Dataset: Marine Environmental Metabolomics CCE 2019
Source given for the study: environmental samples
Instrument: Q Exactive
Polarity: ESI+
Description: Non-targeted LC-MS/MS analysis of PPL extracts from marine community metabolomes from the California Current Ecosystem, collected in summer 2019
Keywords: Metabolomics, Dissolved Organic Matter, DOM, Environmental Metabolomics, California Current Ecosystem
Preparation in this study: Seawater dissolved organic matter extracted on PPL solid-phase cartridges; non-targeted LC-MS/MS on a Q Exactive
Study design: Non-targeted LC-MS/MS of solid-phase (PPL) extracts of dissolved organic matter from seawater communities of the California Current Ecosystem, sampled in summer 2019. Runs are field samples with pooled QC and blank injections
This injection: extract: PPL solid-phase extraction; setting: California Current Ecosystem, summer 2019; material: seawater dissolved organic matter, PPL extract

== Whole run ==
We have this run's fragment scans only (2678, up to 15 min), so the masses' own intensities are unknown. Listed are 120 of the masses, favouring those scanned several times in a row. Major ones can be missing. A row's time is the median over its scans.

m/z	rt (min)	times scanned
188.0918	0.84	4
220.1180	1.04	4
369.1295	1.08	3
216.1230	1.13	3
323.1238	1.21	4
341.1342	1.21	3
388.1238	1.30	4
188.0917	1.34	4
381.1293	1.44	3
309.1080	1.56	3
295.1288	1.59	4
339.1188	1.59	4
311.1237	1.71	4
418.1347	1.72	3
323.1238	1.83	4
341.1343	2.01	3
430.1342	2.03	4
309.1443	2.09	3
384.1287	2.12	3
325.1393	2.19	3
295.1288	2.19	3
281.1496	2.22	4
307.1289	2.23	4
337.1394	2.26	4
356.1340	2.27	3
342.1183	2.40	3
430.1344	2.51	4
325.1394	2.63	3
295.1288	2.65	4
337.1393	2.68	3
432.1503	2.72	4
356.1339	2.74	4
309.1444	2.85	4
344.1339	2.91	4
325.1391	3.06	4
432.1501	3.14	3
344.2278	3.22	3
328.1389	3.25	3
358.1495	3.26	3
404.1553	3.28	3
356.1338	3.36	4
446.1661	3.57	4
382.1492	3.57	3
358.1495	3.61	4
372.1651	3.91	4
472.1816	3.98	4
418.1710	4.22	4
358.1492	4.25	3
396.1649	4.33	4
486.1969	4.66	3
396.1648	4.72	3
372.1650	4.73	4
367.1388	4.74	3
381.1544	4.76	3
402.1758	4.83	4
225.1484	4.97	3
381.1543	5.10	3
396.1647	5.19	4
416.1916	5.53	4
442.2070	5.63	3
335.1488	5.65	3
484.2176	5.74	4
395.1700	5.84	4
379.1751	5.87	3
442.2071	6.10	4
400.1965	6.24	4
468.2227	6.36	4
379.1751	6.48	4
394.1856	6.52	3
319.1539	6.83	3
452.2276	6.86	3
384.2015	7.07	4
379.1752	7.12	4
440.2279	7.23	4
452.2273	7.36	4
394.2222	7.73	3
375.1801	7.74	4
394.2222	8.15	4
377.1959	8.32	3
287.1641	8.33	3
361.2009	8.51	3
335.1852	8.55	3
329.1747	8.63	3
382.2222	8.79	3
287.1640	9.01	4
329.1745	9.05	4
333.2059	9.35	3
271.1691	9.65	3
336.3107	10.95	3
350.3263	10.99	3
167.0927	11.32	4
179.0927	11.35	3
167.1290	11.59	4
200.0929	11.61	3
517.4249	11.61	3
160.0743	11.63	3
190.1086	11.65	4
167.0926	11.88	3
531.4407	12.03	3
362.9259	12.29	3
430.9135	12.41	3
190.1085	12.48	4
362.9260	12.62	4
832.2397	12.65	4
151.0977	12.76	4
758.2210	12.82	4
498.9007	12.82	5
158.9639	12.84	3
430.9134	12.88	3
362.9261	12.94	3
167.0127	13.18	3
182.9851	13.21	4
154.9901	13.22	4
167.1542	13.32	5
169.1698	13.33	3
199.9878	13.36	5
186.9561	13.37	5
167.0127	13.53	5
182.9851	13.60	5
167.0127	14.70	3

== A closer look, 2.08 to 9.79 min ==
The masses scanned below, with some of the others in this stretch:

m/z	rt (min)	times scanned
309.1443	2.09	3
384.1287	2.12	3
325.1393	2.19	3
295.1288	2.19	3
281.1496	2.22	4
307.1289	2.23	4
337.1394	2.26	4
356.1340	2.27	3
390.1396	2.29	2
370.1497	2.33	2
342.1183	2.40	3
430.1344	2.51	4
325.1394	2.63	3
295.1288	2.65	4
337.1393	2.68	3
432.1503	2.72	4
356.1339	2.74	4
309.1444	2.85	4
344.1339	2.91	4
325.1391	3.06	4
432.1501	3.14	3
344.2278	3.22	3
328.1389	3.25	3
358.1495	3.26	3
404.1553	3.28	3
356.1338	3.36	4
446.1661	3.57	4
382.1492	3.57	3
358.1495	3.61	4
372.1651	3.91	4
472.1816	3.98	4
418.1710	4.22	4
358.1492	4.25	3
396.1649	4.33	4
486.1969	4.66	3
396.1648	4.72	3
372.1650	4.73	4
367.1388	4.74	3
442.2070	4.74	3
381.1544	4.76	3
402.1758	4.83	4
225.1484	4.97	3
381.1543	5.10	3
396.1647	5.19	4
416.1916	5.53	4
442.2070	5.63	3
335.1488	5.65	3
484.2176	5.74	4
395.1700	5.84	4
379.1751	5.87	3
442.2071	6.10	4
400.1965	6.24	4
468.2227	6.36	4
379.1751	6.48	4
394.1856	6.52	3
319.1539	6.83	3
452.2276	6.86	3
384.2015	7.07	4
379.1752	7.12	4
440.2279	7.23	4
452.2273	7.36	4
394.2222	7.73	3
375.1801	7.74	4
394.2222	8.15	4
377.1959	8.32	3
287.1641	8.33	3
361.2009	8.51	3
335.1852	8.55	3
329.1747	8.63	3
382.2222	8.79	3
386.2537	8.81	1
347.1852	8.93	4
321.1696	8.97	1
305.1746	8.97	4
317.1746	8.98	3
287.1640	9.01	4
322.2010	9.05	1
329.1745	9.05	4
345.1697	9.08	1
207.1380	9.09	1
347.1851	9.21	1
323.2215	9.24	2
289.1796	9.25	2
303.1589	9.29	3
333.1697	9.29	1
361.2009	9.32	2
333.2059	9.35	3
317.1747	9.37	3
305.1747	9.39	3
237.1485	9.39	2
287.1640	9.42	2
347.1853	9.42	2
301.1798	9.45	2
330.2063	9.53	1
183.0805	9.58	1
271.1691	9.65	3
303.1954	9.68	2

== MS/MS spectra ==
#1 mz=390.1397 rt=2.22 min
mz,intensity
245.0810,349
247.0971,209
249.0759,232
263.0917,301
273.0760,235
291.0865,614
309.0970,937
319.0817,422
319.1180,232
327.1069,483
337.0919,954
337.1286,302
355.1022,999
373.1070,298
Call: Formula candidates: C16H24NO10+ 0.67. The first would be C16H20O10 as [M+NH4]+. Under C16H24NO10+: assigned product ions: 355.1022 C16H19O9+, 337.0919 C16H17O8+, 319.0817 C16H15O7+, 309.0970 C15H17O7+, 291.0865 C15H15O6+, 273.0760 C15H13O5+, 263.0917 C14H15O5+, 249.0759 C13H13O5+, 247.0971 C14H15O4+, 245.0810 C14H13O4+.

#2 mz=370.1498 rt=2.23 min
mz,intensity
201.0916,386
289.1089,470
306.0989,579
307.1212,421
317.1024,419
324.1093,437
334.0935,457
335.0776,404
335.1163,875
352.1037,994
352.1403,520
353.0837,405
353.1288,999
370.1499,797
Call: Best ion formula, uncertain: C17H24NO8+. (p = 0.69).
Fragment ions: m/z 370.1499 C17H24NO8+ (precursor); m/z 352.1403 C17H22NO7+ loss of H2O; m/z 324.1093 C15H18NO7+ loss of C2H6O; m/z 317.1024 C17H17O6+ loss of 2 H2O + NH3; m/z 306.0989 C15H16NO6+; m/z 201.0916 C13H13O2+

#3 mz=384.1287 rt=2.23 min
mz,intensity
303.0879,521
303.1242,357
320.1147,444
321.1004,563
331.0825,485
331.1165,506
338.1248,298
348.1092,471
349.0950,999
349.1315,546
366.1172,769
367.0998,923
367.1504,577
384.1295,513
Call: Best ion formula, uncertain: C17H22NO9+.

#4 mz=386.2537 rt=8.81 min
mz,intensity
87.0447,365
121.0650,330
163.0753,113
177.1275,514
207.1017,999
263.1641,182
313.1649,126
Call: Ion formula C20H36NO6+; adduct and structure open. (p = 1.00). Likely class: Benzene and substituted derivatives.
Fragment ions: m/z 313.1649 C16H25O6+ loss of C4H11N; m/z 207.1017 C12H15O3+; m/z 177.1275 C12H17O+; m/z 163.0753 C10H11O2+; m/z 121.0650 C8H9O+; m/z 87.0447 C4H7O2+

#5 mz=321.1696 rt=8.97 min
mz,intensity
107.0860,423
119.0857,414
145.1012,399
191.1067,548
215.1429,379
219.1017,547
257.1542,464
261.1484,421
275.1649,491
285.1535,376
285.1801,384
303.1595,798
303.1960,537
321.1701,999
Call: C18H25O5+; most likely C18H24O5 as [M+H]+. No structure assigned. (p = 0.85).
Fragment ions: m/z 321.1701 C18H25O5+ (precursor); m/z 303.1595 C18H23O4+ loss of H2O; m/z 275.1649 C17H23O3+ loss of CH2O2; m/z 261.1484 C16H21O3+ loss of C2H4O2; m/z 257.1542 C17H21O2+ loss of CH2O2 + H2O; m/z 219.1017 C13H15O3+; m/z 215.1429 C15H19O+; m/z 191.1067 C12H15O2+; m/z 119.0857 C9H11+; m/z 107.0860 C8H11+

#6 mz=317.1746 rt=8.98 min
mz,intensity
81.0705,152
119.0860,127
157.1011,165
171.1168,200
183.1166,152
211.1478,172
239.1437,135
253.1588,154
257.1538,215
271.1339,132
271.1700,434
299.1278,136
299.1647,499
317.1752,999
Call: C19H25O4+; most likely C19H24O4 as [M+H]+. No structure assigned. (p = 0.74).
Fragment ions: m/z 317.1752 C19H25O4+ (precursor); m/z 299.1647 C19H23O3+ loss of H2O; m/z 271.1700 C18H23O2+ loss of CH2O2; m/z 271.1339 C17H19O3+ loss of C2H6O; m/z 257.1538 C17H21O2+ loss of C2H4O2; m/z 253.1588 C18H21O+ loss of CH2O2 + H2O; m/z 239.1437 C17H19O+ loss of C2H6O3; m/z 211.1478 C16H19+; m/z 183.1166 C14H15+; m/z 171.1168 C13H15+; m/z 157.1011 C12H13+; m/z 119.0860 C9H11+; m/z 81.0705 C6H9+

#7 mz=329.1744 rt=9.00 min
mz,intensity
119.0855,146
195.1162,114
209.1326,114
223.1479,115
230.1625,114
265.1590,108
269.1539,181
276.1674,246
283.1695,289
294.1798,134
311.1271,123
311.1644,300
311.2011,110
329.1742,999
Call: Ion formula C20H25O4+; adduct and structure open. (p = 1.00).
Fragment ions: m/z 329.1742 C20H25O4+ (precursor); m/z 311.1644 C20H23O3+ loss of H2O; m/z 283.1695 C19H23O2+ loss of CH2O2; m/z 269.1539 C18H21O2+ loss of C2H4O2; m/z 265.1590 C19H21O+ loss of CH2O2 + H2O; m/z 223.1479 C17H19+; m/z 209.1326 C16H17+; m/z 119.0855 C9H11+

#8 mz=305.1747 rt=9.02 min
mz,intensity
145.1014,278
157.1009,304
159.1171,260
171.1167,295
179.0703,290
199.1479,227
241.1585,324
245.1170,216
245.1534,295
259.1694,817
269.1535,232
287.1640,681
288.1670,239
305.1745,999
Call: Ion formula C18H25O4+; adduct and structure open. (p = 1.00).
Fragment ions: m/z 305.1745 C18H25O4+ (precursor); m/z 287.1640 C18H23O3+ loss of H2O; m/z 269.1535 C18H21O2+ loss of 2 H2O; m/z 259.1694 C17H23O2+ loss of CH2O2; m/z 245.1534 C16H21O2+ loss of C2H4O2; m/z 245.1170 C15H17O3+ loss of C3H8O; m/z 241.1585 C17H21O+ loss of CH2O2 + H2O; m/z 199.1479 C15H19+; m/z 179.0703 C10H11O3+; m/z 171.1167 C13H15+; m/z 159.1171 C12H15+; m/z 157.1009 C12H13+

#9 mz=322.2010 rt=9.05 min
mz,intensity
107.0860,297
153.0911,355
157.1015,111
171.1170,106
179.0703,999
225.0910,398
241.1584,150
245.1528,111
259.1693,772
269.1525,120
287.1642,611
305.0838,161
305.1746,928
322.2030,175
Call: Ion formula C18H28NO4+; adduct and structure open. (p = 1.00).
Fragment ions: m/z 322.2030 C18H28NO4+ (precursor); m/z 305.1746 C18H25O4+ loss of NH3; m/z 287.1642 C18H23O3+ loss of H2O + NH3; m/z 259.1693 C17H23O2+ loss of CH5NO2; m/z 241.1584 C17H21O+; m/z 179.0703 C10H11O3+; m/z 171.1170 C13H15+; m/z 157.1015 C12H13+; m/z 153.0911 C9H13O2+; m/z 107.0860 C8H11+

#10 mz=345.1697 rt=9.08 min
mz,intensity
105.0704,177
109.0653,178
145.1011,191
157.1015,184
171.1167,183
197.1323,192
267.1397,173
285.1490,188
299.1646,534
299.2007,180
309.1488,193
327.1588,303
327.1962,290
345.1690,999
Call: Ion formula C20H25O5+; adduct and structure open. (p = 1.00).
Fragment ions: m/z 345.1690 C20H25O5+ (precursor); m/z 309.1488 C20H21O3+ loss of 2 H2O; m/z 299.1646 C19H23O3+ loss of CH2O2; m/z 285.1490 C18H21O3+ loss of C2H4O2; m/z 197.1323 C15H17+; m/z 171.1167 C13H15+; m/z 157.1015 C12H13+; m/z 109.0653 C7H9O+; m/z 105.0704 C8H9+

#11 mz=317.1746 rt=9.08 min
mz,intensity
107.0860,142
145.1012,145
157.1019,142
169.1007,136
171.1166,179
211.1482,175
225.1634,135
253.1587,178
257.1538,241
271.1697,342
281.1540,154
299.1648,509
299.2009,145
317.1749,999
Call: Ion formula C19H25O4+; adduct and structure open. (p = 1.00).
Fragment ions: m/z 317.1749 C19H25O4+ (precursor); m/z 299.1648 C19H23O3+ loss of H2O; m/z 281.1540 C19H21O2+ loss of 2 H2O; m/z 271.1697 C18H23O2+ loss of CH2O2; m/z 257.1538 C17H21O2+ loss of C2H4O2; m/z 253.1587 C18H21O+ loss of CH2O2 + H2O; m/z 225.1634 C17H21+ loss of C2H4O4; m/z 211.1482 C16H19+; m/z 171.1166 C13H15+; m/z 169.1007 C13H13+; m/z 157.1019 C12H13+; m/z 107.0860 C8H11+

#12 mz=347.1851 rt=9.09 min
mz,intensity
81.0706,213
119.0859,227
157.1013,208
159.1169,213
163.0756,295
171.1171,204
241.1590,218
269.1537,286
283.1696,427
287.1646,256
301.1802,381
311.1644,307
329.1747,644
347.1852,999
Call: Ion formula C20H27O5+; adduct and structure open. (p = 1.00).
Fragment ions: m/z 347.1852 C20H27O5+ (precursor); m/z 329.1747 C20H25O4+ loss of H2O; m/z 311.1644 C20H23O3+ loss of 2 H2O; m/z 301.1802 C19H25O3+ loss of CH2O2; m/z 287.1646 C18H23O3+ loss of C2H4O2; m/z 283.1696 C19H23O2+ loss of CH2O2 + H2O; m/z 269.1537 C18H21O2+ loss of C2H6O3; m/z 241.1590 C17H21O+; m/z 171.1171 C13H15+; m/z 163.0756 C10H11O2+; m/z 159.1169 C12H15+; m/z 157.1013 C12H13+; m/z 119.0859 C9H11+; m/z 81.0706 C6H9+

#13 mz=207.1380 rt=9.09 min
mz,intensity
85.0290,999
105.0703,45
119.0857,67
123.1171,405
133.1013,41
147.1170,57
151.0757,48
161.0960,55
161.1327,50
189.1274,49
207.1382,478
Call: Ion formula C13H19O2+; adduct and structure open. (p = 1.00).
Fragment ions: m/z 207.1382 C13H19O2+ (precursor); m/z 189.1274 C13H17O+ loss of H2O; m/z 161.1327 C12H17+ loss of CH2O2; m/z 161.0960 C11H13O+ loss of C2H6O; m/z 151.0757 C9H11O2+ loss of C4H8; m/z 147.1170 C11H15+ loss of C2H4O2; m/z 133.1013 C10H13+ loss of C3H6O2; m/z 123.1171 C9H15+ loss of C4H4O2; m/z 119.0857 C9H11+ loss of C4H8O2; m/z 105.0703 C8H9+; m/z 85.0290 C4H5O2+

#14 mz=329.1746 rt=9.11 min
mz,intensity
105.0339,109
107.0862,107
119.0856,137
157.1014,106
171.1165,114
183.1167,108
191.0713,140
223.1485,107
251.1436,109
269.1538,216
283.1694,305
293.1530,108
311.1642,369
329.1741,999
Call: Ion formula C20H25O4+; adduct and structure open. (p = 0.99).
Fragment ions: m/z 329.1741 C20H25O4+ (precursor); m/z 311.1642 C20H23O3+ loss of H2O; m/z 283.1694 C19H23O2+ loss of CH2O2; m/z 269.1538 C18H21O2+ loss of C2H4O2; m/z 251.1436 C18H19O+ loss of C2H6O3; m/z 223.1485 C17H19+; m/z 191.0713 C11H11O3+; m/z 183.1167 C14H15+; m/z 171.1165 C13H15+; m/z 157.1014 C12H13+; m/z 119.0856 C9H11+; m/z 107.0862 C8H11+; m/z 105.0339 C7H5O+

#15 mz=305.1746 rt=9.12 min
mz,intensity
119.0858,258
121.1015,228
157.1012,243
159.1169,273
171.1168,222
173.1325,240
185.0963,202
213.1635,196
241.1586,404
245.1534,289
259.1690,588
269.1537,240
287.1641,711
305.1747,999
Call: Ion formula C18H25O4+; adduct and structure open. (p = 1.00).
Fragment ions: m/z 305.1747 C18H25O4+ (precursor); m/z 287.1641 C18H23O3+ loss of H2O; m/z 269.1537 C18H21O2+ loss of 2 H2O; m/z 259.1690 C17H23O2+ loss of CH2O2; m/z 245.1534 C16H21O2+ loss of C2H4O2; m/z 241.1586 C17H21O+ loss of CH2O2 + H2O; m/z 213.1635 C16H21+ loss of C2H4O4; m/z 185.0963 C13H13O+; m/z 173.1325 C13H17+; m/z 171.1168 C13H15+; m/z 159.1169 C12H15+; m/z 157.1012 C12H13+; m/z 121.1015 C9H13+; m/z 119.0858 C9H11+

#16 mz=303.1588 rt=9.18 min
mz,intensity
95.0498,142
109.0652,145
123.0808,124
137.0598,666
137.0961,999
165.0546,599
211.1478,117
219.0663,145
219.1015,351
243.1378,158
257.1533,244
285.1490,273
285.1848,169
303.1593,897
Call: Ion formula C18H23O4+; adduct and structure open. (p = 1.00).
Fragment ions: m/z 303.1593 C18H23O4+ (precursor); m/z 285.1490 C18H21O3+ loss of H2O; m/z 243.1378 C16H19O2+ loss of C2H4O2; m/z 219.1015 C13H15O3+ loss of C5H8O; m/z 219.0663 C12H11O4+ loss of C6H12; m/z 211.1478 C16H19+ loss of C2H4O4; m/z 165.0546 C9H9O3+; m/z 137.0961 C9H13O+; m/z 137.0598 C8H9O2+; m/z 123.0808 C8H11O+; m/z 109.0652 C7H9O+; m/z 95.0498 C6H7O+

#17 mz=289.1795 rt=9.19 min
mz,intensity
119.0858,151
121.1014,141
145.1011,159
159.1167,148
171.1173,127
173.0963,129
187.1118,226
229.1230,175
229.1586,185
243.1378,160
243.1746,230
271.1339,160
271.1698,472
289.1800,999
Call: Ion formula C18H25O3+; adduct and structure open. (p = 1.00).
Fragment ions: m/z 289.1800 C18H25O3+ (precursor); m/z 271.1698 C18H23O2+ loss of H2O; m/z 243.1746 C17H23O+ loss of CH2O2; m/z 243.1378 C16H19O2+ loss of C2H6O; m/z 229.1586 C16H21O+ loss of C2H4O2; m/z 229.1230 C15H17O2+ loss of C3H8O; m/z 187.1118 C13H15O+; m/z 171.1173 C13H15+; m/z 159.1167 C12H15+; m/z 121.1014 C9H13+; m/z 119.0858 C9H11+

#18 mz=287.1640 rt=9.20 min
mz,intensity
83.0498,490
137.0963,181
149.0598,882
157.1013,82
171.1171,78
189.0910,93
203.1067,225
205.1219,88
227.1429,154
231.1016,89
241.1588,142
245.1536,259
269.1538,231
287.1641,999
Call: Ion formula C18H23O3+; adduct and structure open. (p = 1.00).
Fragment ions: m/z 287.1641 C18H23O3+ (precursor); m/z 269.1538 C18H21O2+ loss of H2O; m/z 245.1536 C16H21O2+ loss of C2H2O; m/z 241.1588 C17H21O+ loss of CH2O2; m/z 231.1016 C14H15O3+ loss of C4H8; m/z 227.1429 C16H19O+ loss of C2H4O2; m/z 205.1219 C13H17O2+ loss of C5H6O; m/z 203.1067 C13H15O2+ loss of C5H8O; m/z 189.0910 C12H13O2+ loss of C6H10O; m/z 171.1171 C13H15+; m/z 157.1013 C12H13+; m/z 149.0598 C9H9O2+; m/z 137.0963 C9H13O+; m/z 83.0498 C5H7O+

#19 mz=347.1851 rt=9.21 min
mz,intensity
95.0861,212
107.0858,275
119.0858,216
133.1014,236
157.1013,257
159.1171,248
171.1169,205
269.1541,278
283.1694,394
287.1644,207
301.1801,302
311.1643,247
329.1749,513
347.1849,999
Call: Ion formula C20H27O5+; adduct and structure open. (p = 0.99).
Fragment ions: m/z 347.1849 C20H27O5+ (precursor); m/z 329.1749 C20H25O4+ loss of H2O; m/z 311.1643 C20H23O3+ loss of 2 H2O; m/z 301.1801 C19H25O3+ loss of CH2O2; m/z 287.1644 C18H23O3+ loss of C2H4O2; m/z 283.1694 C19H23O2+ loss of CH2O2 + H2O; m/z 269.1541 C18H21O2+ loss of C2H6O3; m/z 171.1169 C13H15+; m/z 159.1171 C12H15+; m/z 157.1013 C12H13+; m/z 133.1014 C10H13+; m/z 119.0858 C9H11+; m/z 107.0858 C8H11+; m/z 95.0861 C7H11+

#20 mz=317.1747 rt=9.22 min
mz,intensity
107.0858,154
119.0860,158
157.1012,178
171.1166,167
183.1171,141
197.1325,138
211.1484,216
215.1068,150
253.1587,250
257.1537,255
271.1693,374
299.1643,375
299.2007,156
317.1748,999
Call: Ion formula C19H25O4+; adduct and structure open. (p = 1.00).
Fragment ions: m/z 317.1748 C19H25O4+ (precursor); m/z 299.1643 C19H23O3+ loss of H2O; m/z 271.1693 C18H23O2+ loss of CH2O2; m/z 257.1537 C17H21O2+ loss of C2H4O2; m/z 253.1587 C18H21O+ loss of CH2O2 + H2O; m/z 215.1068 C14H15O2+; m/z 211.1484 C16H19+; m/z 197.1325 C15H17+; m/z 183.1171 C14H15+; m/z 171.1166 C13H15+; m/z 157.1012 C12H13+; m/z 119.0860 C9H11+; m/z 107.0858 C8H11+

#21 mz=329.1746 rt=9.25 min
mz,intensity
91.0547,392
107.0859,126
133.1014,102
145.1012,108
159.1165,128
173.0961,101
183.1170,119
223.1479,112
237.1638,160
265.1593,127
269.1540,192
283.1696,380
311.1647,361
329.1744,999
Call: Ion formula C20H25O4+; adduct and structure open. (p = 1.00).
Fragment ions: m/z 329.1744 C20H25O4+ (precursor); m/z 311.1647 C20H23O3+ loss of H2O; m/z 283.1696 C19H23O2+ loss of CH2O2; m/z 269.1540 C18H21O2+ loss of C2H4O2; m/z 265.1593 C19H21O+ loss of CH2O2 + H2O; m/z 237.1638 C18H21+ loss of C2H4O4; m/z 223.1479 C17H19+; m/z 183.1170 C14H15+; m/z 159.1165 C12H15+; m/z 133.1014 C10H13+; m/z 107.0859 C8H11+; m/z 91.0547 C7H7+

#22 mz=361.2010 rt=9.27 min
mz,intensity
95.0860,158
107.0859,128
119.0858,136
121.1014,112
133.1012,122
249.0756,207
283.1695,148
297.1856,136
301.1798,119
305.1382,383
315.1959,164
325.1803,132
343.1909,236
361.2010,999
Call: Ion formula C21H29O5+; adduct and structure open. (p = 0.99).
Fragment ions: m/z 361.2010 C21H29O5+ (precursor); m/z 343.1909 C21H27O4+ loss of H2O; m/z 325.1803 C21H25O3+ loss of 2 H2O; m/z 315.1959 C20H27O3+ loss of CH2O2; m/z 305.1382 C17H21O5+ loss of C4H8; m/z 301.1798 C19H25O3+ loss of C2H4O2; m/z 297.1856 C20H25O2+ loss of CH2O2 + H2O; m/z 283.1695 C19H23O2+ loss of C2H6O3; m/z 249.0756 C13H13O5+; m/z 133.1012 C10H13+; m/z 121.1014 C9H13+; m/z 119.0858 C9H11+; m/z 107.0859 C8H11+; m/z 95.0860 C7H11+

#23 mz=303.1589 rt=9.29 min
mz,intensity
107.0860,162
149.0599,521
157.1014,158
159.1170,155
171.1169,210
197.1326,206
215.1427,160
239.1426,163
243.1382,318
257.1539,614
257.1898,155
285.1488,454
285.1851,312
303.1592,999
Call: Ion formula C18H23O4+; adduct and structure open. (p = 1.00).
Fragment ions: m/z 303.1592 C18H23O4+ (precursor); m/z 285.1488 C18H21O3+ loss of H2O; m/z 257.1539 C17H21O2+ loss of CH2O2; m/z 243.1382 C16H19O2+ loss of C2H4O2; m/z 215.1427 C15H19O+ loss of C3H4O3; m/z 197.1326 C15H17+; m/z 171.1169 C13H15+; m/z 159.1170 C12H15+; m/z 157.1014 C12H13+; m/z 149.0599 C9H9O2+; m/z 107.0860 C8H11+

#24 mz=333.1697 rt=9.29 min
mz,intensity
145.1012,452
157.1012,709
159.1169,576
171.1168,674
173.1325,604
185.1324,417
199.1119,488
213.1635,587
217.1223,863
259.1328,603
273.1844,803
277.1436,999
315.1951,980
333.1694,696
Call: Ion formula C19H25O5+; adduct and structure open. (p = 0.99).
Fragment ions: m/z 333.1694 C19H25O5+ (precursor); m/z 277.1436 C16H21O4+ loss of C3H4O; m/z 259.1328 C16H19O3+ loss of C3H6O2; m/z 217.1223 C14H17O2+; m/z 213.1635 C16H21+; m/z 199.1119 C14H15O+; m/z 185.1324 C14H17+; m/z 173.1325 C13H17+; m/z 171.1168 C13H15+; m/z 159.1169 C12H15+; m/z 157.1012 C12H13+

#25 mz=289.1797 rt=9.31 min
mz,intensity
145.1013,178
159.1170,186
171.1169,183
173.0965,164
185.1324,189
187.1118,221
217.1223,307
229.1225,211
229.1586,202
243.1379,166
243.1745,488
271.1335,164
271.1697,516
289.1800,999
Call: Ion formula C18H25O3+; adduct and structure open. (p = 0.98).
Fragment ions: m/z 289.1800 C18H25O3+ (precursor); m/z 271.1697 C18H23O2+ loss of H2O; m/z 243.1745 C17H23O+ loss of CH2O2; m/z 243.1379 C16H19O2+ loss of C2H6O; m/z 229.1586 C16H21O+ loss of C2H4O2; m/z 229.1225 C15H17O2+ loss of C3H8O; m/z 217.1223 C14H17O2+ loss of C4H8O; m/z 187.1118 C13H15O+; m/z 185.1324 C14H17+; m/z 171.1169 C13H15+; m/z 159.1170 C12H15+

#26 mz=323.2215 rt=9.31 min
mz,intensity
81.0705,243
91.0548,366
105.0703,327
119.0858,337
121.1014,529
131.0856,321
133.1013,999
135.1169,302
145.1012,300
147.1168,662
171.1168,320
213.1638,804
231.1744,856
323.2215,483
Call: Ion formula C19H31O4+; adduct and structure open. (p = 1.00).
Fragment ions: m/z 323.2215 C19H31O4+ (precursor); m/z 231.1744 C16H23O+ loss of C3H8O3; m/z 213.1638 C16H21+; m/z 171.1168 C13H15+; m/z 147.1168 C11H15+; m/z 135.1169 C10H15+; m/z 133.1013 C10H13+; m/z 131.0856 C10H11+; m/z 121.1014 C9H13+; m/z 119.0858 C9H11+; m/z 105.0703 C8H9+; m/z 91.0548 C7H7+; m/z 81.0705 C6H9+

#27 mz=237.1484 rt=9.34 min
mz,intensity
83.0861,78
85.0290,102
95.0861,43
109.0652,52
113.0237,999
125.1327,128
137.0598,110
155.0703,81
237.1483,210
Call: Ion formula C14H21O3+; adduct and structure open. (p = 1.00).
Fragment ions: m/z 237.1483 C14H21O3+ (precursor); m/z 155.0703 C8H11O3+ loss of C6H10; m/z 137.0598 C8H9O2+; m/z 125.1327 C9H17+; m/z 113.0237 C5H5O3+; m/z 109.0652 C7H9O+; m/z 95.0861 C7H11+; m/z 85.0290 C4H5O2+; m/z 83.0861 C6H11+

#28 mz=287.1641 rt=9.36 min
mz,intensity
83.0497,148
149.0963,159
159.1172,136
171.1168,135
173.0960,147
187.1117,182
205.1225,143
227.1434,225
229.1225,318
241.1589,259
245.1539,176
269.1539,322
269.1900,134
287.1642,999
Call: Ion formula C18H23O3+; adduct and structure open. (p = 1.00).
Fragment ions: m/z 287.1642 C18H23O3+ (precursor); m/z 269.1539 C18H21O2+ loss of H2O; m/z 245.1539 C16H21O2+ loss of C2H2O; m/z 241.1589 C17H21O+ loss of CH2O2; m/z 229.1225 C15H17O2+ loss of C3H6O; m/z 227.1434 C16H19O+ loss of C2H4O2; m/z 205.1225 C13H17O2+ loss of C5H6O; m/z 187.1117 C13H15O+; m/z 171.1168 C13H15+; m/z 159.1172 C12H15+; m/z 149.0963 C10H13O+; m/z 83.0497 C5H7O+

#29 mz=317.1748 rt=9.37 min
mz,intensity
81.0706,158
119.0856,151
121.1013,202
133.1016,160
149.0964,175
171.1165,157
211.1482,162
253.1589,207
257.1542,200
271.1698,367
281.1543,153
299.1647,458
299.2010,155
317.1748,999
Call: Ion formula C19H25O4+; adduct and structure open. (p = 1.00).
Fragment ions: m/z 317.1748 C19H25O4+ (precursor); m/z 299.1647 C19H23O3+ loss of H2O; m/z 281.1543 C19H21O2+ loss of 2 H2O; m/z 271.1698 C18H23O2+ loss of CH2O2; m/z 257.1542 C17H21O2+ loss of C2H4O2; m/z 253.1589 C18H21O+ loss of CH2O2 + H2O; m/z 211.1482 C16H19+; m/z 171.1165 C13H15+; m/z 149.0964 C10H13O+; m/z 133.1016 C10H13+; m/z 121.1013 C9H13+; m/z 119.0856 C9H11+; m/z 81.0706 C6H9+

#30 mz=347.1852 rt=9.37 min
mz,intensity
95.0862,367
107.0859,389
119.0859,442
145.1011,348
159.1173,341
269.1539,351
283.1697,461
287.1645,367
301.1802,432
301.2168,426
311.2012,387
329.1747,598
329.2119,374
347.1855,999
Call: Ion formula C20H27O5+; adduct and structure open. (p = 0.99).
Fragment ions: m/z 347.1855 C20H27O5+ (precursor); m/z 329.1747 C20H25O4+ loss of H2O; m/z 301.1802 C19H25O3+ loss of CH2O2; m/z 287.1645 C18H23O3+ loss of C2H4O2; m/z 283.1697 C19H23O2+ loss of CH2O2 + H2O; m/z 269.1539 C18H21O2+ loss of C2H6O3; m/z 159.1173 C12H15+; m/z 119.0859 C9H11+; m/z 107.0859 C8H11+; m/z 95.0862 C7H11+

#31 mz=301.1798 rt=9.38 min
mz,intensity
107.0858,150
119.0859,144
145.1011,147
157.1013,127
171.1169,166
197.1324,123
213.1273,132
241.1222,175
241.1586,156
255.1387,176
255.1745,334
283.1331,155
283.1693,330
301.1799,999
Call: Ion formula C19H25O3+; adduct and structure open. (p = 1.00).
Fragment ions: m/z 301.1799 C19H25O3+ (precursor); m/z 283.1693 C19H23O2+ loss of H2O; m/z 255.1745 C18H23O+ loss of CH2O2; m/z 255.1387 C17H19O2+ loss of C2H6O; m/z 241.1586 C17H21O+ loss of C2H4O2; m/z 241.1222 C16H17O2+ loss of C3H8O; m/z 213.1273 C15H17O+ loss of C4H8O2; m/z 197.1324 C15H17+; m/z 171.1169 C13H15+; m/z 157.1013 C12H13+; m/z 119.0859 C9H11+; m/z 107.0858 C8H11+

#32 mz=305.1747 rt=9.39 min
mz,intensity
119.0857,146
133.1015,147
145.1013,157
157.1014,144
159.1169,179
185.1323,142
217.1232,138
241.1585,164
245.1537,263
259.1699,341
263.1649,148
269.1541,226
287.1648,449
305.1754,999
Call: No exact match. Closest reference: parthenolide, C=C1C(=O)OC2C1CCC(C)=CCCC1(C)OC21 ([M+H]+ 249.1485), shifted by +56.0262 (+C3H4O). So [M+H]+ of C18H24O4. The formula is firmer than the structure.
Fragment ions: m/z 305.1754 C18H25O4+ (precursor); m/z 287.1648 C18H23O3+ loss of H2O; m/z 269.1541 C18H21O2+ loss of 2 H2O; m/z 259.1699 C17H23O2+ loss of CH2O2; m/z 245.1537 C16H21O2+ loss of C2H4O2; m/z 241.1585 C17H21O+ loss of CH2O2 + H2O; m/z 217.1232 C14H17O2+ loss of C4H8O2; m/z 185.1323 C14H17+; m/z 159.1169 C12H15+; m/z 157.1014 C12H13+; m/z 133.1015 C10H13+; m/z 119.0857 C9H11+

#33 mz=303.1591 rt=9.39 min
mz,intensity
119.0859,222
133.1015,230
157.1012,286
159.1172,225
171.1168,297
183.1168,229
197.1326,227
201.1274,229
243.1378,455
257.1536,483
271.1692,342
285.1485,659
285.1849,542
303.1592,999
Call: Ion formula C18H23O4+; adduct and structure open. (p = 1.00).
Fragment ions: m/z 303.1592 C18H23O4+ (precursor); m/z 285.1485 C18H21O3+ loss of H2O; m/z 257.1536 C17H21O2+ loss of CH2O2; m/z 243.1378 C16H19O2+ loss of C2H4O2; m/z 201.1274 C14H17O+; m/z 197.1326 C15H17+; m/z 183.1168 C14H15+; m/z 171.1168 C13H15+; m/z 159.1172 C12H15+; m/z 157.1012 C12H13+; m/z 133.1015 C10H13+; m/z 119.0859 C9H11+

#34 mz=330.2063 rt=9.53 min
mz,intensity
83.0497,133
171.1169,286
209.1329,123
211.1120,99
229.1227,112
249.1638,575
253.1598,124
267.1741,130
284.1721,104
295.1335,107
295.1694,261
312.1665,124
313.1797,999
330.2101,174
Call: C20H28NO3+; most likely C20H24O3 as [M+NH4]+. No structure assigned. (p = 0.86).
Fragment ions: m/z 330.2101 C20H28NO3+ (precursor); m/z 313.1797 C20H25O3+ loss of NH3; m/z 295.1694 C20H23O2+ loss of H2O + NH3; m/z 253.1598 C18H21O+ loss of C2H7NO2; m/z 249.1638 C19H21+; m/z 229.1227 C15H17O2+; m/z 211.1120 C15H15O+; m/z 209.1329 C16H17+; m/z 171.1169 C13H15+; m/z 83.0497 C5H7O+

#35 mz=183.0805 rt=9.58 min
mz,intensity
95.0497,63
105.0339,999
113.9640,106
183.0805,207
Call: Ion formula C13H11O+; adduct and structure open. (p = 0.98).
Fragment ions: m/z 183.0805 C13H11O+ (precursor); m/z 105.0339 C7H5O+ loss of C6H6; m/z 95.0497 C6H7O+ loss of C7H4

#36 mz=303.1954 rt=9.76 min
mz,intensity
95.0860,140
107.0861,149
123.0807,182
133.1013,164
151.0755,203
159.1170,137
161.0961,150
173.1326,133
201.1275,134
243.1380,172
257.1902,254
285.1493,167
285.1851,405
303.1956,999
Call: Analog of parthenolide (C=C1C(=O)OC2C1CCC(C)=CCCC1(C)OC21); mass difference +54.0470, +C4H6. Ion C19H27O3+, neutral C19H26O3. Treat the relationship as a lead only.
Fragment ions: m/z 303.1956 C19H27O3+ (precursor); m/z 285.1851 C19H25O2+ loss of H2O; m/z 257.1902 C18H25O+ loss of CH2O2; m/z 243.1380 C16H19O2+ loss of C3H8O; m/z 201.1275 C14H17O+; m/z 173.1326 C13H17+; m/z 161.0961 C11H13O+; m/z 159.1170 C12H15+; m/z 151.0755 C9H11O2+; m/z 133.1013 C10H13+; m/z 123.0807 C8H11O+; m/z 107.0861 C8H11+; m/z 95.0860 C7H11+

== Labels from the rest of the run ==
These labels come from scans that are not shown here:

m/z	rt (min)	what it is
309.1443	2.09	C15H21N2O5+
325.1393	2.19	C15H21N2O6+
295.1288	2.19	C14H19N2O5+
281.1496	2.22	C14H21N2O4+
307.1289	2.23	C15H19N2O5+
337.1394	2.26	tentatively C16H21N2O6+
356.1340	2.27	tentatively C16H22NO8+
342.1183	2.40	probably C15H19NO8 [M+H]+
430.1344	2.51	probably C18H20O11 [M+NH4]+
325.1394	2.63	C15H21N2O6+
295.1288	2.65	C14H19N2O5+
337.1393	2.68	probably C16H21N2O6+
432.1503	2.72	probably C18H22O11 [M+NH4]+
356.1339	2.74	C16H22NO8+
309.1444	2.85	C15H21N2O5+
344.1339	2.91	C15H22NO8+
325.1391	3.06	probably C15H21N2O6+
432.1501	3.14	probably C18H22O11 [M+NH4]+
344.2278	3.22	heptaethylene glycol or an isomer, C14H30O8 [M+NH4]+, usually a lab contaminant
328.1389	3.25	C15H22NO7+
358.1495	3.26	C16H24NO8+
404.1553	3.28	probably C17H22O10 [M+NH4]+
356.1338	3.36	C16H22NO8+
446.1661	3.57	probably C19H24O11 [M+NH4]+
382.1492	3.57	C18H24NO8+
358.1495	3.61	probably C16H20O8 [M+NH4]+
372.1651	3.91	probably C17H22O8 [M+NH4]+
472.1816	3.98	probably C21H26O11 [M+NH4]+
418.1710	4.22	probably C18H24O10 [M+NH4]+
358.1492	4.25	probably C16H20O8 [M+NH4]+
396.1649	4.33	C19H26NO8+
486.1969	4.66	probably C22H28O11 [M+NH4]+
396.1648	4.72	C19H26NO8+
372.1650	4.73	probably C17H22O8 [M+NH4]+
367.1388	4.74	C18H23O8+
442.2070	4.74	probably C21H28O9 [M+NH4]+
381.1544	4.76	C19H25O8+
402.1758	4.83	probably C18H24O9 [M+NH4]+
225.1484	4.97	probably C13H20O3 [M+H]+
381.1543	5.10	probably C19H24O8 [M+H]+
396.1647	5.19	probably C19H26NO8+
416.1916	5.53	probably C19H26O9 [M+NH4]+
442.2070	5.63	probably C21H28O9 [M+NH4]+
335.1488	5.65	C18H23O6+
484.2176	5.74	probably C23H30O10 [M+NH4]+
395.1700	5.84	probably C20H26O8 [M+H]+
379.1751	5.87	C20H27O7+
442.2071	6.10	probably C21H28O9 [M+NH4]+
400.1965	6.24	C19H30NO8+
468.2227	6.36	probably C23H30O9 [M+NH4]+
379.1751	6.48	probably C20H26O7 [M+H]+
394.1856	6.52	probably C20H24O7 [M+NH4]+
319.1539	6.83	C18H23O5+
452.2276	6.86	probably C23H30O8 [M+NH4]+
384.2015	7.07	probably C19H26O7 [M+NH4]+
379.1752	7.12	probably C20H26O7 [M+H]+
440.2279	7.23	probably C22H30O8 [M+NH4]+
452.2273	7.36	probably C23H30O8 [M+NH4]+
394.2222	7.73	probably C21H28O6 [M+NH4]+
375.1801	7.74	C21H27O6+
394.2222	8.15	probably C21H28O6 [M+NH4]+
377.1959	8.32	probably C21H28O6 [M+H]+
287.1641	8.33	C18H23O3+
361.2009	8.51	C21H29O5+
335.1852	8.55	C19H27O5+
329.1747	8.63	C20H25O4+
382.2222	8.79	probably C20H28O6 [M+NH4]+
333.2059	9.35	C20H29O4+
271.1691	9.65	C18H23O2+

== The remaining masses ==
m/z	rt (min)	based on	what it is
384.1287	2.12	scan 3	tentatively C17H22NO9+
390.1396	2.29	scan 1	unknown
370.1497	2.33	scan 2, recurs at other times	tentatively C17H24NO8+ (perhaps background, or a peak's tail)
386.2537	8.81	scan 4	C20H36NO6+
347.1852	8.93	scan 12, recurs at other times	C20H27O5+ (perhaps background, or a peak's tail)
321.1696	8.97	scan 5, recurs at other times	probably C18H24O5 [M+H]+ (perhaps background, or a peak's tail)
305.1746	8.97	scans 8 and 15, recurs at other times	C18H25O4+ (perhaps background, or a peak's tail)
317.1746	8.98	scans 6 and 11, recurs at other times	probably C19H24O4 [M+H]+ (perhaps background, or a peak's tail)
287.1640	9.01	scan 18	C18H23O3+
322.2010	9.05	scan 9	C18H28NO4+
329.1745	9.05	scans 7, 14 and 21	C20H25O4+
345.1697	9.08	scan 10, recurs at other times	C20H25O5+ (perhaps background, or a peak's tail)
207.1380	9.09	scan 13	C13H19O2+
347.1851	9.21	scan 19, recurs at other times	C20H27O5+ (perhaps background, or a peak's tail)
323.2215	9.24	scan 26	C19H31O4+
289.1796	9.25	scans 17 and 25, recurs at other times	C18H25O3+ (perhaps background, or a peak's tail)
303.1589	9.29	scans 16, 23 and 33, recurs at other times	C18H23O4+ (perhaps background, or a peak's tail)
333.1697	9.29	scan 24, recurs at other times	C19H25O5+ (perhaps background, or a peak's tail)
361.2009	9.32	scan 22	C21H29O5+
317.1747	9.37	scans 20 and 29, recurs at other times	C19H25O4+ (perhaps background, or a peak's tail)
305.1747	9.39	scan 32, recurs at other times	probably C18H24O4 [M+H]+ (perhaps background, or a peak's tail)
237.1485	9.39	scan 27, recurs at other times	C14H21O3+ (perhaps background, or a peak's tail)
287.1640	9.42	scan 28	C18H23O3+
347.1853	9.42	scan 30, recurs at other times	C20H27O5+ (perhaps background, or a peak's tail)
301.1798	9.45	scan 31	C19H25O3+
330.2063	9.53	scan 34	probably C20H24O3 [M+NH4]+
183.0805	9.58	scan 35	C13H11O+
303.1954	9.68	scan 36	C19H27O3+